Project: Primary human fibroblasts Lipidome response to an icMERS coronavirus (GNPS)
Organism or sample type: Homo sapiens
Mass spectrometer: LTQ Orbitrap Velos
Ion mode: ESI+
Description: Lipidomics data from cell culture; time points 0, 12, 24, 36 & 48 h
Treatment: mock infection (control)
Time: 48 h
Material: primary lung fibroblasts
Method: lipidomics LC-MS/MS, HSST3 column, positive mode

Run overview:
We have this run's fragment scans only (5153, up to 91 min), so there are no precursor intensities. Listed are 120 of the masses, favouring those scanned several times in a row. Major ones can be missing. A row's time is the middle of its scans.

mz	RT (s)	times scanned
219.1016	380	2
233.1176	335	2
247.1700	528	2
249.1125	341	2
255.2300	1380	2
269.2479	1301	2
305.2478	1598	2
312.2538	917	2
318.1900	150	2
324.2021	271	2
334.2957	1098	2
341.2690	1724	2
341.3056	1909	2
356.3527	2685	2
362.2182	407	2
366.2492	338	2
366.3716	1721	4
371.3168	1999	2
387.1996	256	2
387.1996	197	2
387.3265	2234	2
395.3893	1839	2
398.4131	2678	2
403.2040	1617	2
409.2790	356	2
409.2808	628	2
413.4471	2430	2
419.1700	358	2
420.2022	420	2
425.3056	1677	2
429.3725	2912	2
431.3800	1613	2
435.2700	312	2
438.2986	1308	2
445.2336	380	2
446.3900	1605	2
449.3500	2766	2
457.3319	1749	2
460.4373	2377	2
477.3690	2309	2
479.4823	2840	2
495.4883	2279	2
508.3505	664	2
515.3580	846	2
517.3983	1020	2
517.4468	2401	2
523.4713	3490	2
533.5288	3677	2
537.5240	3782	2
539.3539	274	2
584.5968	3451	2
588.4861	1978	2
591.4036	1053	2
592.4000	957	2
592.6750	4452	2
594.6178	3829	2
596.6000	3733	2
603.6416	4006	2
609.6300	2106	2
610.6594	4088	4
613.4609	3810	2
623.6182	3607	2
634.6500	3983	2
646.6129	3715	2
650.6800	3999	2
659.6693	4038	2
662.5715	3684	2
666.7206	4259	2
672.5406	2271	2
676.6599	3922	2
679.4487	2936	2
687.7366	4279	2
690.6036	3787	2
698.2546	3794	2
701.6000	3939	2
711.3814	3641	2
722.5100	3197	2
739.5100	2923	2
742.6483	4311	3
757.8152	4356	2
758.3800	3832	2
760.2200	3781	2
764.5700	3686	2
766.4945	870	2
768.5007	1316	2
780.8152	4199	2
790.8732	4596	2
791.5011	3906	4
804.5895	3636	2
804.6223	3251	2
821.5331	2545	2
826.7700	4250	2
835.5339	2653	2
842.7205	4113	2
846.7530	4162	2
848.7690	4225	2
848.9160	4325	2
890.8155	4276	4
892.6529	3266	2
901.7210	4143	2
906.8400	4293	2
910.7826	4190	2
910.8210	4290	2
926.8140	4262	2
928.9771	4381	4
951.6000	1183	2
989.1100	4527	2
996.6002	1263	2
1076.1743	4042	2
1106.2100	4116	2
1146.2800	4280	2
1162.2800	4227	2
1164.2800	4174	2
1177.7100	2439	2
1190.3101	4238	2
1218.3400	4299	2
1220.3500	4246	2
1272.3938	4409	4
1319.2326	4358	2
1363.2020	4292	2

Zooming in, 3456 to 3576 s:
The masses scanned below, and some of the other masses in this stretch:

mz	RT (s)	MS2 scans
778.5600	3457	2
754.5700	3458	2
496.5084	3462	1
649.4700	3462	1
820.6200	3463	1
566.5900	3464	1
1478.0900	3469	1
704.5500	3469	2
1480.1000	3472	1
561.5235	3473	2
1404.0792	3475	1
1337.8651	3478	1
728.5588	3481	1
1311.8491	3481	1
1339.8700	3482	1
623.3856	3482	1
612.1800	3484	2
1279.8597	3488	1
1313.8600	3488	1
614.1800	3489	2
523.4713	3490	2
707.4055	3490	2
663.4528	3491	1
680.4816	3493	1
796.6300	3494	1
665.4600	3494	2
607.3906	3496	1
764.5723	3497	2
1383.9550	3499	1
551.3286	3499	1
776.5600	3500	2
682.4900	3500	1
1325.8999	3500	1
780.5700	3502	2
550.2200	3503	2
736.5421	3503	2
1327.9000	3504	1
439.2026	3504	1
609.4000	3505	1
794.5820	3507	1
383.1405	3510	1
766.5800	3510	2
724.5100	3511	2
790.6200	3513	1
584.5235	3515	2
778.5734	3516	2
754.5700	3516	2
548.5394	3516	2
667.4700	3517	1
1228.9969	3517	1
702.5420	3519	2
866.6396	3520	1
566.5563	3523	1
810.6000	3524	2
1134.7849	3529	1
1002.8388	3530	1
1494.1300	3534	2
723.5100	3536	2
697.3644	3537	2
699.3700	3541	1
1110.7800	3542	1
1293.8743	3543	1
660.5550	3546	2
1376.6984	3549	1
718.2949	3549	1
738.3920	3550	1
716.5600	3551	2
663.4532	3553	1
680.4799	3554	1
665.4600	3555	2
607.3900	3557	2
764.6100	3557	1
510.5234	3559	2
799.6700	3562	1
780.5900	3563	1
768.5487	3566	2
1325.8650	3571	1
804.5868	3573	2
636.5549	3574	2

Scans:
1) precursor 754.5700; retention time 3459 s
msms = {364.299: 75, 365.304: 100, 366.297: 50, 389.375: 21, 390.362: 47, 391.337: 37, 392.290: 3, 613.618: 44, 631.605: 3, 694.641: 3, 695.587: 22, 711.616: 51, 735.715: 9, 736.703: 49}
Tentatively the lipid PE O-38:4 (C43H80NO7P, [M+H]+). A better scan would help confirm this. Estimated probability 0.61.
Peaks:
  365.304: C23H41O3+
  366.297: C22H40NO3+
  389.375: C27H49O+
  391.337: C29H43+
  613.618: C42H79NO+•

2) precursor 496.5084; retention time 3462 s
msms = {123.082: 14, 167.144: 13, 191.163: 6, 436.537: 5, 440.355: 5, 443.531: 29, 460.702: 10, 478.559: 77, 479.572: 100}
Reads as inorganic or metal-containing ion. A better scan would help confirm this. Estimated probability 0.74.

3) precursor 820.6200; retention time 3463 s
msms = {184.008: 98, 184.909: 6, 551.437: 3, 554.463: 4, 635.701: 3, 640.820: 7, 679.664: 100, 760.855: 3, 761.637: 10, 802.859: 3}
Probably PC O-40:6, C48H86NO7P, as [M+H]+. A better scan would help confirm this. Estimated probability 0.71.

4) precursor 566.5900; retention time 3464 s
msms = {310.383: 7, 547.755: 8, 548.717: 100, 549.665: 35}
Reads as inorganic or metal-containing ion. Estimated probability 0.80.

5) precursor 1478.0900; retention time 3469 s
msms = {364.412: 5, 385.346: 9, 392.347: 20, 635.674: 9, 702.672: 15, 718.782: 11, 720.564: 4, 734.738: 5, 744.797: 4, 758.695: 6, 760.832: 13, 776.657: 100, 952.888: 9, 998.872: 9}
Ion formula probably C82H156N2NaO14P2+. This ion alone may not settle the call. Some main peaks are unassigned, so the spectrum may be mixed.

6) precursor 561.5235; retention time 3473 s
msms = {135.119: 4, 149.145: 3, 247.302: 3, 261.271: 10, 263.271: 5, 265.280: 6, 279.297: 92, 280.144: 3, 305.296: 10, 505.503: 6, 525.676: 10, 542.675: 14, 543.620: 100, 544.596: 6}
Ion formula probably C37H69O3+. A better scan would help confirm this. Some main peaks are unassigned, so the spectrum may be mixed.

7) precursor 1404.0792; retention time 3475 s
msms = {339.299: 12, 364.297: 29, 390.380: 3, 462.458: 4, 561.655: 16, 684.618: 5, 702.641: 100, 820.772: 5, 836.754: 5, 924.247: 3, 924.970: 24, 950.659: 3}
Ion formula probably C78H153N2O14P2+. This ion alone may not settle the call. Some main peaks are unassigned, so the spectrum may be mixed.

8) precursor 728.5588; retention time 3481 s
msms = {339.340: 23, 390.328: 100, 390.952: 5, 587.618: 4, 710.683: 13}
Tentatively the lipid PE 36:1 (C41H80NO8P, [M+H-H2O]+). Estimated probability 0.70.

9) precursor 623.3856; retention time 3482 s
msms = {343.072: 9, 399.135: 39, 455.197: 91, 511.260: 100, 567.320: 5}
Formula candidates: C38H56O5P+, score 0.13. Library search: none.

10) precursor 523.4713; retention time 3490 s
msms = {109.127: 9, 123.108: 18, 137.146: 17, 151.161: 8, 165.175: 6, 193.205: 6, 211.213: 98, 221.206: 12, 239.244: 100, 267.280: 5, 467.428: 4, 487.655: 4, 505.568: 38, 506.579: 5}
The ion is C33H63O4+. A better scan would help confirm this.

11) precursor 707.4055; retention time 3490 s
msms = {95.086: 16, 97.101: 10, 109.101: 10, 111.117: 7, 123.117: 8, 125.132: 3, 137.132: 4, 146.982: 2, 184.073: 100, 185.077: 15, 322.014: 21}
Low-mass fragments fit 123.117 C9H15+, 111.117 C8H15+, 109.101 C8H13+, 97.101 C7H13+, 95.086 C7H11+. Formula: undetermined. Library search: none.

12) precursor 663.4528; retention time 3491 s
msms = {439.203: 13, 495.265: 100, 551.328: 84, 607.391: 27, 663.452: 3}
[M+H]+ of C42H63O4P; probably Tris(2,4-di-tert-butylphenyl)phosphate, CC(C)(C)c1ccc(OP(=O)(Oc2ccc(C(C)(C)C)cc2C(C)(C)C)Oc2ccc(C(C)(C)C)cc2C(C)(C)C)c(C(C)(C)C)c1 or a near isomer. Estimated probability 0.75.
Peaks:
  439.203: C26H32O4P+
  495.265: C30H40O4P+ loss of C12H24
  551.328: C34H48O4P+ loss of C8H16
  607.391: C38H56O4P+ loss of C4H8
  663.452: C42H64O4P+ precursor
Structure candidates for C42H63O4P [M+H]+, most likely first:
  Tris(2,4-di-tert-butylphenyl)phosphate, CC(C)(C)c1ccc(OP(=O)(Oc2ccc(C(C)(C)C)cc2C(C)(C)C)Oc2ccc(C(C)(C)C)cc2C(C)(C)C)c(C(C)(C)C)c1: 0.40
  tris(3,5-ditert-butylphenyl) phosphate, CC(C)(C)c1cc(OP(=O)(Oc2cc(C(C)(C)C)cc(C(C)(C)C)c2)Oc2cc(C(C)(C)C)cc(C(C)(C)C)c2)cc(C(C)(C)C)c1: 0.04
  none of these: 0.56

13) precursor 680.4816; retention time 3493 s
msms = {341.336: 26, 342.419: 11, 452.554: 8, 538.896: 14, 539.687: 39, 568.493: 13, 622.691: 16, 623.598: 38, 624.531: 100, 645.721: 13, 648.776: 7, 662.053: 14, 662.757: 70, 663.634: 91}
Ion formula probably C42H67NO4P+. This ion alone may not settle the call. Some main peaks are unassigned, so the spectrum may be mixed.

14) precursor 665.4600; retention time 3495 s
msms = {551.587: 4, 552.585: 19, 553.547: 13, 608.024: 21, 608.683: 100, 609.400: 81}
Ion formula probably C42H64O4P+. What was isolated is the M+2 isotope of that ion.

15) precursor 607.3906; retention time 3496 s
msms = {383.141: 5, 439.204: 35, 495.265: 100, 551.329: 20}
C38H56O4P+; most likely C38H55O4P as [M+H]+. No structure assigned. Estimated probability 0.88. Class: Organic phosphoric acids and derivatives.
Peaks:
  383.141: C22H24O4P+
  439.204: C26H32O4P+ loss of C12H24
  495.265: C30H40O4P+ loss of C8H16
  551.329: C34H48O4P+ loss of C4H8
Structure candidates for C38H55O4P [M+H]+, most likely first:
  CC(C)(C)c1ccc(OP(=O)(Oc2ccc(C(C)(C)C)cc2C(C)(C)C)Oc2ccc(C(C)(C)C)cc2C(C)(C)C)cc1 (in silico): 0.16
  (2-tert-butylphenyl) bis(2,4-ditert-butylphenyl) phosphate, CC(C)(C)c1ccc(OP(=O)(Oc2ccccc2C(C)(C)C)Oc2ccc(C(C)(C)C)cc2C(C)(C)C)c(C(C)(C)C)c1: 0.04
  none of these: 0.80

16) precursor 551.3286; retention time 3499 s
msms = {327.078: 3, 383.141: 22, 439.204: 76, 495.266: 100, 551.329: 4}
C34H48O4P+; most likely C34H47O4P as [M+H]+. No structure assigned. Estimated probability 0.75.
Peaks:
  383.141: C22H24O4P+ loss of C12H24
  439.204: C26H32O4P+ loss of C8H16
  495.266: C30H40O4P+ loss of C4H8
  551.329: C34H48O4P+ precursor
Structure candidates for C34H47O4P [M+H]+, most likely first:
  bis(2,4-ditert-butylphenyl) phenyl phosphate, CC(C)(C)c1ccc(OP(=O)(Oc2ccccc2)Oc2ccc(C(C)(C)C)cc2C(C)(C)C)c(C(C)(C)C)c1: 0.26
  CC(C)(C)c1ccc(OP(=O)(Oc2ccc(C(C)(C)C)cc2)Oc2ccc(C(C)(C)C)cc2C(C)(C)C)cc1 (in silico): 0.03
  none of these: 0.71

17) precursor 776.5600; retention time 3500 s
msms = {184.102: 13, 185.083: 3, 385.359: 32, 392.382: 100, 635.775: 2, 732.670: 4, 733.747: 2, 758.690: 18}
Ion formula probably C45H79NO7P+. Some main peaks are unassigned, so the spectrum may be mixed.

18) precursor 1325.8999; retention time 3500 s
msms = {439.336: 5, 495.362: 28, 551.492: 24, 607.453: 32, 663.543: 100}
Ion formula probably C84H127O8P2+. This ion alone may not settle the call. Some main peaks are unassigned, so the spectrum may be mixed.

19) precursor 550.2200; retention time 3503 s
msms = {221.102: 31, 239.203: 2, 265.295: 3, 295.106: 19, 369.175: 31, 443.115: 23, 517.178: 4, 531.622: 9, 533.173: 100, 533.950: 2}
Reads as siloxane background ion. A better scan would help confirm this. Estimated probability 0.86.

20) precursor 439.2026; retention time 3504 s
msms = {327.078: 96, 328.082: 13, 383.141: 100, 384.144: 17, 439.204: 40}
C26H32O4P+; most likely C26H31O4P as [M+H]+. No structure assigned. Estimated probability 0.78.
Peaks:
  327.078: C18H16O4P+ loss of C8H16
  383.141: C22H24O4P+ loss of C4H8
  439.204: C26H32O4P+ precursor

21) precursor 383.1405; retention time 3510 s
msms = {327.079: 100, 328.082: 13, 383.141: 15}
C22H24O4P+; most likely C22H23O4P as [M+H]+. No structure assigned. A better scan would help confirm this. Estimated probability 0.92.
Peaks:
  327.079: C18H16O4P+ loss of C4H8
  383.141: C22H24O4P+ precursor
Structure candidates for C22H23O4P [M+H]+, most likely first:
  (2-tert-butylphenyl) diphenyl phosphate, CC(C)(C)c1ccccc1OP(=O)(Oc1ccccc1)Oc1ccccc1: 0.28
  (4-tert-butylphenyl) diphenyl phosphate, CC(C)(C)c1ccc(OP(=O)(Oc2ccccc2)Oc2ccccc2)cc1: 0.20
  none of these: 0.52

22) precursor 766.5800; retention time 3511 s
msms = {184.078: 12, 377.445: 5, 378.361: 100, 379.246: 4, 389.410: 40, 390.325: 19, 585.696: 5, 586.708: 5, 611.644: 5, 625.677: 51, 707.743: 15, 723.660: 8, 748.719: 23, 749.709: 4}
Ion formula probably C44H81NO7P+. A better scan would help confirm this. Some main peaks are unassigned, so the spectrum may be mixed.

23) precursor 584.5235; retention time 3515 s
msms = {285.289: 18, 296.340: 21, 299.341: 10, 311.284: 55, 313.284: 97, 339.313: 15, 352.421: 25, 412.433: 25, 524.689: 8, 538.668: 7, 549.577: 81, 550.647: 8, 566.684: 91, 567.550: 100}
Ion formula probably C35H70NO5+. Some main peaks are unassigned, so the spectrum may be mixed.

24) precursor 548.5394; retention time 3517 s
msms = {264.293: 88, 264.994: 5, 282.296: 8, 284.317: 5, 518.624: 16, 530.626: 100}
The ion is C36H70NO2+. A better scan would help confirm this. Some main peaks are unassigned, so the spectrum may be mixed.

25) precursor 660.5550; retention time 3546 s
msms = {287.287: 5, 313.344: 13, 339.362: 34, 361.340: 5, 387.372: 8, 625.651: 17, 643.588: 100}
The ion is C41H74NO5+. A better scan would help confirm this. Some main peaks are unassigned, so the spectrum may be mixed.

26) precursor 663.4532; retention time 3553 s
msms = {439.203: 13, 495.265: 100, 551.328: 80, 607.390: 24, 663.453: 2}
[M+H]+ of C42H63O4P; probably Tris(2,4-di-tert-butylphenyl)phosphate, CC(C)(C)c1ccc(OP(=O)(Oc2ccc(C(C)(C)C)cc2C(C)(C)C)Oc2ccc(C(C)(C)C)cc2C(C)(C)C)c(C(C)(C)C)c1 or a near isomer. Estimated probability 0.75.
Peaks:
  439.203: C26H32O4P+
  495.265: C30H40O4P+ loss of C12H24
  551.328: C34H48O4P+ loss of C8H16
  607.390: C38H56O4P+ loss of C4H8
  663.453: C42H64O4P+ precursor
Structure candidates for C42H63O4P [M+H]+, most likely first:
  Tris(2,4-di-tert-butylphenyl)phosphate, CC(C)(C)c1ccc(OP(=O)(Oc2ccc(C(C)(C)C)cc2C(C)(C)C)Oc2ccc(C(C)(C)C)cc2C(C)(C)C)c(C(C)(C)C)c1: 0.40
  tris(3,5-ditert-butylphenyl) phosphate, CC(C)(C)c1cc(OP(=O)(Oc2cc(C(C)(C)C)cc(C(C)(C)C)c2)Oc2cc(C(C)(C)C)cc(C(C)(C)C)c2)cc(C(C)(C)C)c1: 0.04
  none of these: 0.56

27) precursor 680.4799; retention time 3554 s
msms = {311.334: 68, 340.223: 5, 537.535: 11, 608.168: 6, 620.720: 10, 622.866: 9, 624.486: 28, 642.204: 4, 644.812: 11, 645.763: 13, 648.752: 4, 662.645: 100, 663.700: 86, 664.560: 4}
The ion is C42H67NO4P+. This ion alone may not settle the call. Some main peaks are unassigned, so the spectrum may be mixed.

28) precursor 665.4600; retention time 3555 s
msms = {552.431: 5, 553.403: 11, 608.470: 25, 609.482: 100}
The ion is C42H64O4P+. What was isolated is the M+2 isotope of that ion.

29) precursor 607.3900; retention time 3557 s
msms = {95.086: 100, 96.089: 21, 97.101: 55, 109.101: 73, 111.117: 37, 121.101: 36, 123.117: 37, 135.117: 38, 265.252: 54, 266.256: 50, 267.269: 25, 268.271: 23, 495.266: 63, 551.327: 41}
C38H56O4P+; most likely C38H55O4P as [M+H]+. No structure assigned. Estimated probability 0.78.
Peaks:
  95.086: C7H11+
  97.101: C7H13+
  109.101: C8H13+
  111.117: C8H15+
  121.101: C9H13+
  123.117: C9H15+
  135.117: C10H15+
  265.252: C18H33O+
  267.269: C18H35O+
  495.266: C30H40O4P+ loss of C8H16
  551.327: C34H48O4P+ loss of C4H8
Structure candidates for C38H55O4P [M+H]+, most likely first:
  CC(C)(C)c1ccc(OP(=O)(Oc2ccc(C(C)(C)C)cc2C(C)(C)C)Oc2ccc(C(C)(C)C)cc2C(C)(C)C)cc1 (in silico): 0.15
  (2-tert-butylphenyl) bis(2,4-ditert-butylphenyl) phosphate, CC(C)(C)c1ccc(OP(=O)(Oc2ccccc2C(C)(C)C)Oc2ccc(C(C)(C)C)cc2C(C)(C)C)c(C(C)(C)C)c1: 0.06
  none of these: 0.79

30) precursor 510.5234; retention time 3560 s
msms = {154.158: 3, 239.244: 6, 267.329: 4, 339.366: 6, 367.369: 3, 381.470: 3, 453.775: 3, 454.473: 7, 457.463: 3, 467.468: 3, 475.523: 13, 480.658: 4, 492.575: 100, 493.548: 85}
Ion formula probably C33H68NO2+. A better scan would help confirm this. Some main peaks are unassigned, so the spectrum may be mixed.

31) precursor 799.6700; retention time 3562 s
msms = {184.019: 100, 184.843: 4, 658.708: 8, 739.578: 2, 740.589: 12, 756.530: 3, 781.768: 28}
Ion formula probably C46H92N2O6P+. A better scan would help confirm this.

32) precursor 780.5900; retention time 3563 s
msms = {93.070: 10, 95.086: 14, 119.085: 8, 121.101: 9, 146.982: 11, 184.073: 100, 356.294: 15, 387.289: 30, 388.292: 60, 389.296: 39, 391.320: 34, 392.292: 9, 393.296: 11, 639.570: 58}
Ion formula probably C45H83NO7P+. Estimated probability 0.86.
Peaks:
  93.070: C7H9+
  95.086: C7H11+
  119.085: C9H11+
  121.101: C9H13+
  184.073: C5H15NO4P+
  356.294: C24H38NO+
  387.289: C25H39O3+
  391.320: C25H43O3+
  639.570: C43H75O3+ loss of C2H8NO4P

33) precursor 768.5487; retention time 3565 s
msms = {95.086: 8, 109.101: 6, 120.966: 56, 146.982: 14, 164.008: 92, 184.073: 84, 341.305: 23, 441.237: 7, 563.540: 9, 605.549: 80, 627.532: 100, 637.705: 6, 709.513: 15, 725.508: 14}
Mass differences fit C2H8NO4P to 627.532. Low-mass fragments fit 109.101 C8H13+, 95.086 C7H11+. Formula: undetermined. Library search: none.

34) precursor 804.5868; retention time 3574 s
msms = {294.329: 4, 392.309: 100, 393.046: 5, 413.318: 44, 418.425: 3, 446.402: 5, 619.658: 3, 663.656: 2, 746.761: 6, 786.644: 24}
The ion is C47H83NO7P+. Estimated probability 0.96. Class: Glycerophospholipids. A better scan would help confirm this.

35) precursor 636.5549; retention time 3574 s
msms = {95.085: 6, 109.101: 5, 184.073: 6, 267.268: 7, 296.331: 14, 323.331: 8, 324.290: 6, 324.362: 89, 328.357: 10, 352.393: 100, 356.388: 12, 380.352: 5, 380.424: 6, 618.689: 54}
Ion formula probably C39H74NO5+. Estimated probability 0.54.
Peaks:
  95.085: C7H11+
  109.101: C8H13+
  267.268: C18H35O+
  296.331: C20H42N+
  323.331: C22H43O+
  324.290: C20H38NO2+
  324.362: C22H46N+
  328.357: C21H46NO+
  352.393: C24H50N+
  356.388: C23H50NO+
  380.352: C24H46NO2+
  380.424: C26H54N+

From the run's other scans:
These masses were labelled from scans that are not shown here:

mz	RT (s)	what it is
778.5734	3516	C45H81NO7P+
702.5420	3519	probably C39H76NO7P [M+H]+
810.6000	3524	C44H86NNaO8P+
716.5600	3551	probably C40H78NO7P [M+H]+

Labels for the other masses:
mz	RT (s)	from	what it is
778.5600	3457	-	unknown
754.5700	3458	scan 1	tentatively PE O-38:4, C43H80NO7P [M+H]+
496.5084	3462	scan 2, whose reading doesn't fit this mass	unknown
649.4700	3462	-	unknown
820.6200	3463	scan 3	likely PC O-40:6, C48H86NO7P [M+H]+
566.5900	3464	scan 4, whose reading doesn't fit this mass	unknown
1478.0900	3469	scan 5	tentatively C82H156N2NaO14P2+ (the spectrum may be mixed)
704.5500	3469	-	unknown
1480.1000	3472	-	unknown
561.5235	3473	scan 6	tentatively C37H69O3+ (the spectrum may be mixed)
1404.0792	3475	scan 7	tentatively C78H153N2O14P2+ (the spectrum may be mixed)
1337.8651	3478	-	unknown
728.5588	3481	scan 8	tentatively PE 36:1, C41H80NO8P [M+H-H2O]+
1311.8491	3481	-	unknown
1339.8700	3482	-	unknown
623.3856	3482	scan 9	unknown
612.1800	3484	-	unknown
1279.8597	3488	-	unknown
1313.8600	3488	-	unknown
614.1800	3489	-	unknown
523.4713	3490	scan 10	probably C33H63O4+
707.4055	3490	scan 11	unknown
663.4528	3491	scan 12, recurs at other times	likely Tris(2,4-di-tert-butylphenyl)phosphate or an isomer, C42H63O4P [M+H]+, usually a lab contaminant (perhaps background, or a peak's tail)
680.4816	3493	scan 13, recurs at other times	tentatively C42H67NO4P+ (the spectrum may be mixed) (perhaps background, or a peak's tail)
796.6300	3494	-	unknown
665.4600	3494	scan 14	perhaps an isotope peak of C42H64O4P+
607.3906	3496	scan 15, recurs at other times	probably C38H55O4P [M+H]+ (perhaps background, or a peak's tail)
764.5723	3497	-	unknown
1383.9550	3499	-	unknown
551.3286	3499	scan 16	probably C34H47O4P [M+H]+
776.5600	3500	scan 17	tentatively C45H79NO7P+ (the spectrum may be mixed)
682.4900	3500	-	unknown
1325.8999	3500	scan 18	tentatively C84H127O8P2+ (the spectrum may be mixed)
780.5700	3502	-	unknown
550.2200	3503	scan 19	probably a siloxane background ion
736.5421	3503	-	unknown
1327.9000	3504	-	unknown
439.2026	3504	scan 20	probably C26H31O4P [M+H]+
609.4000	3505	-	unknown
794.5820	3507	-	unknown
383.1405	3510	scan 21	probably C22H23O4P [M+H]+
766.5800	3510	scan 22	tentatively C44H81NO7P+ (the spectrum may be mixed)
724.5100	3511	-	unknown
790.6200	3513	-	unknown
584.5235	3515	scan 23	tentatively C35H70NO5+ (the spectrum may be mixed)
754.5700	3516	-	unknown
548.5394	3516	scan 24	probably C36H70NO2+ (the spectrum may be mixed)
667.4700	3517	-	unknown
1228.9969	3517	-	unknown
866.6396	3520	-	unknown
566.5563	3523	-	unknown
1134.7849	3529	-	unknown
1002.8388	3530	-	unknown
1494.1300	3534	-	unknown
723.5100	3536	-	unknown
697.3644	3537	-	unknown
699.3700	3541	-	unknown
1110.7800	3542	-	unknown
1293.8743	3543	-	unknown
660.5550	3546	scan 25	probably C41H74NO5+ (the spectrum may be mixed)
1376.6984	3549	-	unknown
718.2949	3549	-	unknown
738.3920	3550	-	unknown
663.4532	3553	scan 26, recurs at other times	likely Tris(2,4-di-tert-butylphenyl)phosphate or an isomer, C42H63O4P [M+H]+, usually a lab contaminant (perhaps background, or a peak's tail)
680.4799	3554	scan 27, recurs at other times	probably C42H67NO4P+ (the spectrum may be mixed) (perhaps background, or a peak's tail)
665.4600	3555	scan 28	perhaps an isotope peak of C42H64O4P+
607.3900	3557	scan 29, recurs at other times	probably C38H55O4P [M+H]+ (perhaps background, or a peak's tail)
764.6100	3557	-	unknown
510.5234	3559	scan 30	tentatively C33H68NO2+ (the spectrum may be mixed)
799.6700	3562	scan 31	tentatively C46H92N2O6P+
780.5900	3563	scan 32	tentatively C45H83NO7P+
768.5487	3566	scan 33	unknown
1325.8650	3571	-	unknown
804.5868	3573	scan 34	probably C47H83NO7P+
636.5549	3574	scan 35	tentatively C39H74NO5+